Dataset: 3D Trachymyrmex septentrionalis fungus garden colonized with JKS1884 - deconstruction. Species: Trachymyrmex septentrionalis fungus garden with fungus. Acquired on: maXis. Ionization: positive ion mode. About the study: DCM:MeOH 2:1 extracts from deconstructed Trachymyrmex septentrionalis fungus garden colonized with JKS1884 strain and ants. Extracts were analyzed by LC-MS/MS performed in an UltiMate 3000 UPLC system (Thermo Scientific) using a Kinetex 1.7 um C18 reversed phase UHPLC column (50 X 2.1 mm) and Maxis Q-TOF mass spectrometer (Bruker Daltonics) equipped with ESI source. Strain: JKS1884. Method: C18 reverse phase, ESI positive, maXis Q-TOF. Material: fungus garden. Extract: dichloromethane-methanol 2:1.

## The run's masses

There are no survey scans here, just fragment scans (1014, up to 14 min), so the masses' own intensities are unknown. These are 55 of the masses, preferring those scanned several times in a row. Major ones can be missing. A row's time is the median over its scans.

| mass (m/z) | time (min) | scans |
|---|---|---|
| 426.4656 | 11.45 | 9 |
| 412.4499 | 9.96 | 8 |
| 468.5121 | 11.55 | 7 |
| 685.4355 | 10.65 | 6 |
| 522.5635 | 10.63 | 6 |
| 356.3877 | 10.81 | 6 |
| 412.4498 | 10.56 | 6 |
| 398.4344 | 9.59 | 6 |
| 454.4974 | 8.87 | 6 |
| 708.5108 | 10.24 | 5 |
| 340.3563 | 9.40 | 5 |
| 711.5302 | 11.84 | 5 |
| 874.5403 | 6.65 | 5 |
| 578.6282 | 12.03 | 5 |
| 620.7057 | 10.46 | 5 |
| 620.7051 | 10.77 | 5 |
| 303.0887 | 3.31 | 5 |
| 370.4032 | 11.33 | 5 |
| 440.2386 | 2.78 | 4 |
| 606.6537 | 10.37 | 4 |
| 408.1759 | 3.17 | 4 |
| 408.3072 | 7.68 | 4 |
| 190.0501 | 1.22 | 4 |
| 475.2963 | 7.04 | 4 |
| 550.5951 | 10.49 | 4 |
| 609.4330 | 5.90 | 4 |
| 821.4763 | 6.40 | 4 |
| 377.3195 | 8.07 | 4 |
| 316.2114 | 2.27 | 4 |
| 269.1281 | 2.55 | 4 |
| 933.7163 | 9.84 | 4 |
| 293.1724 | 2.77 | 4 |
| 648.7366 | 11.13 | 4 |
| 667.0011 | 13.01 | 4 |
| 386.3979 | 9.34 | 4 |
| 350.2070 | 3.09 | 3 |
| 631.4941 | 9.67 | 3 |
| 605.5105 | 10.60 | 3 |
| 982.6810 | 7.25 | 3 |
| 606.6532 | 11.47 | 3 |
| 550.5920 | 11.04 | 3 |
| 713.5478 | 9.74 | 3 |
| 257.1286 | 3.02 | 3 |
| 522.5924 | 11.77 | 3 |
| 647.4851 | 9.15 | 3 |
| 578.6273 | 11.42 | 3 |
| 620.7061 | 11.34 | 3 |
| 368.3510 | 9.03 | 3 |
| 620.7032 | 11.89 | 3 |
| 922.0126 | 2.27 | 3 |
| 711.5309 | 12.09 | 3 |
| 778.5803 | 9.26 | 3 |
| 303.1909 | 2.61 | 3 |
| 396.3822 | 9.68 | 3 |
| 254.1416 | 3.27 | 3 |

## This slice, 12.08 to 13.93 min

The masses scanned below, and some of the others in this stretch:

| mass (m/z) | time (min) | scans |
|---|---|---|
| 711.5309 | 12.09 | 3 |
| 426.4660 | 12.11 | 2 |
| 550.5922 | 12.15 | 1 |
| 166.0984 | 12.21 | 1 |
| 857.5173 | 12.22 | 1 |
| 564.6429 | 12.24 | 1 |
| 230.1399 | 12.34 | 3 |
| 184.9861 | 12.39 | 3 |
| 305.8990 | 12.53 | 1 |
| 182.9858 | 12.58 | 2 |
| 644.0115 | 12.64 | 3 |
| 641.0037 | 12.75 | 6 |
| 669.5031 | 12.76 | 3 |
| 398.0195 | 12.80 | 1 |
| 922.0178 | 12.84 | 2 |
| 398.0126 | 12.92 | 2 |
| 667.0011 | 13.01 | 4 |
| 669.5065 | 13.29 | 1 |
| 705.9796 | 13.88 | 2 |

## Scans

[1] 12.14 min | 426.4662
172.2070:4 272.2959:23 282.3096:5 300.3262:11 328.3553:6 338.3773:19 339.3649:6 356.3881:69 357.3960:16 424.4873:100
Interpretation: Ion formula C28H60NO+; adduct and structure open. This scan alone may not settle the call. (p = 0.92).
Peaks: 356.3881: C23H50NO+ (C5H10 lost); 338.3773: C23H48N+ (C5H12O lost); 300.3262: C19H42NO+; 272.2959: C17H38NO+; 172.2070: C11H26N+

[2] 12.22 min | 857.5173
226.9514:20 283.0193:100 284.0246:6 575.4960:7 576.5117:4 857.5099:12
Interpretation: Ion C43H79NaO13P+, likely [M+Na]+ of C43H79O13P; structure open. (p = 0.94). Likely class: Glycerophospholipids.
Peaks: 857.5099: precursor; 283.0193: C6H13NaO9P+

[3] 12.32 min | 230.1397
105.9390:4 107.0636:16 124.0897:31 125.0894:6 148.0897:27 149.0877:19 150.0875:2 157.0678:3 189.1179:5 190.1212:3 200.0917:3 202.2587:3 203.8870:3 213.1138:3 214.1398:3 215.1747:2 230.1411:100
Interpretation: Ion formula probably C12H16N5+. This scan alone may not settle the call.

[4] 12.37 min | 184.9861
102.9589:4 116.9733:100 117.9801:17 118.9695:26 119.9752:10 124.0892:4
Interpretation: Likely inorganic or metal-containing ion. (p = 0.80)

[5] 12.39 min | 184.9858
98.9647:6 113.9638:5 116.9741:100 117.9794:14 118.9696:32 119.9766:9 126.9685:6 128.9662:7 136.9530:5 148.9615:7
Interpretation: Likely inorganic or metal-containing ion. (p = 0.80)

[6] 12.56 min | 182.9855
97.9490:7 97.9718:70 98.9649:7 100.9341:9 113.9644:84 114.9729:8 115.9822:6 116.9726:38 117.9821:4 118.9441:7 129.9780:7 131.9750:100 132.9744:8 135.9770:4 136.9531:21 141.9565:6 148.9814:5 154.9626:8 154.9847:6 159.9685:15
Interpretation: Likely inorganic or metal-containing ion. (p = 0.80)

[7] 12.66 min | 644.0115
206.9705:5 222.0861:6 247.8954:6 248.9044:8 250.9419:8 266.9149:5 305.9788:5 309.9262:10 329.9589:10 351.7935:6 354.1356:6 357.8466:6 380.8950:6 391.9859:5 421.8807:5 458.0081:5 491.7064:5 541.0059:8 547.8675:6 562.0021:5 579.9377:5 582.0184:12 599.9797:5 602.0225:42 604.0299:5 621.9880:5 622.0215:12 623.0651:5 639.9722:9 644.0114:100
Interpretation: Likely inorganic or metal-containing ion. (p = 0.65)

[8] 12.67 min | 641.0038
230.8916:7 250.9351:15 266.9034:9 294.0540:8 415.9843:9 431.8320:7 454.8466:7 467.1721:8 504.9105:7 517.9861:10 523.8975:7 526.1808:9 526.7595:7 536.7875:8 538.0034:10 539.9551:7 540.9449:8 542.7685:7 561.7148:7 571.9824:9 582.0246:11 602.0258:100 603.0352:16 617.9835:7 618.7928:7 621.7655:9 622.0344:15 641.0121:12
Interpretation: Likely inorganic or metal-containing ion. (p = 0.65)

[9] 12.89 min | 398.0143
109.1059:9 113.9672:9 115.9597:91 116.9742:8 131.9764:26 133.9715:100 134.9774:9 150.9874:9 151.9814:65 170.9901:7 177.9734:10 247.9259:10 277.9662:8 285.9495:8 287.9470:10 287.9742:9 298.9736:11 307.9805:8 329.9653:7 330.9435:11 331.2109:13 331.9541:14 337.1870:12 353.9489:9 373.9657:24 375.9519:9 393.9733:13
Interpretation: Likely inorganic or metal-containing ion. (p = 0.80)

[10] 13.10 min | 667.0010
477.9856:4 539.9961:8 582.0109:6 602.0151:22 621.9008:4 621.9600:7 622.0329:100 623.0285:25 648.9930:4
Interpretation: Ion C19H12F3KN10O10P+; neutral C19H12F3N10O10P, RDBE 18; structure open.
Peaks: 648.9930: C19H10F3KN10O9P+ (H2O lost); 602.0151: C19H12F2KN9O8P+ (FNO2 lost)

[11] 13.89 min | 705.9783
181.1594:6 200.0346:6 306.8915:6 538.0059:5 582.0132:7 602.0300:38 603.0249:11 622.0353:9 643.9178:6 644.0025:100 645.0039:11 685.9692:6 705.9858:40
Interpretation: Not annotated.

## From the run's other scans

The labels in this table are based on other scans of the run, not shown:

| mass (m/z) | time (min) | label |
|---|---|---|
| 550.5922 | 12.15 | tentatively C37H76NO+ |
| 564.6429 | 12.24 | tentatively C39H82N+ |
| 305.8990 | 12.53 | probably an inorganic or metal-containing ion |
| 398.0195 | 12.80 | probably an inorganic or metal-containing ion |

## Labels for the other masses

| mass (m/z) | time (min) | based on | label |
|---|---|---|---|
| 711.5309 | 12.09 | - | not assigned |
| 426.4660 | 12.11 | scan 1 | probably C28H60NO+ |
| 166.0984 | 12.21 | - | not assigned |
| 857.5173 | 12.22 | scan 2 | probably C43H79O13P [M+Na]+ |
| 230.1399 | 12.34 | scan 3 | tentatively C12H16N5+ |
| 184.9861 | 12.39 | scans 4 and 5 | probably an inorganic or metal-containing ion |
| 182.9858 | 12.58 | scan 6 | probably an inorganic or metal-containing ion |
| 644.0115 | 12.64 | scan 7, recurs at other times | probably an inorganic or metal-containing ion (perhaps background, or a peak's tail) |
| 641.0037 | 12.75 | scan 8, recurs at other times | probably an inorganic or metal-containing ion (perhaps background, or a peak's tail) |
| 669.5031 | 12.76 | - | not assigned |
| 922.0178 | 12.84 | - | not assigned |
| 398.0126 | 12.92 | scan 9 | probably an inorganic or metal-containing ion |
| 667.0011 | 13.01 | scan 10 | C19H12F3KN10O10P+ |
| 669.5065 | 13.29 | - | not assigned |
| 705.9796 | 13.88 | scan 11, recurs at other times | not assigned (perhaps background, or a peak's tail) |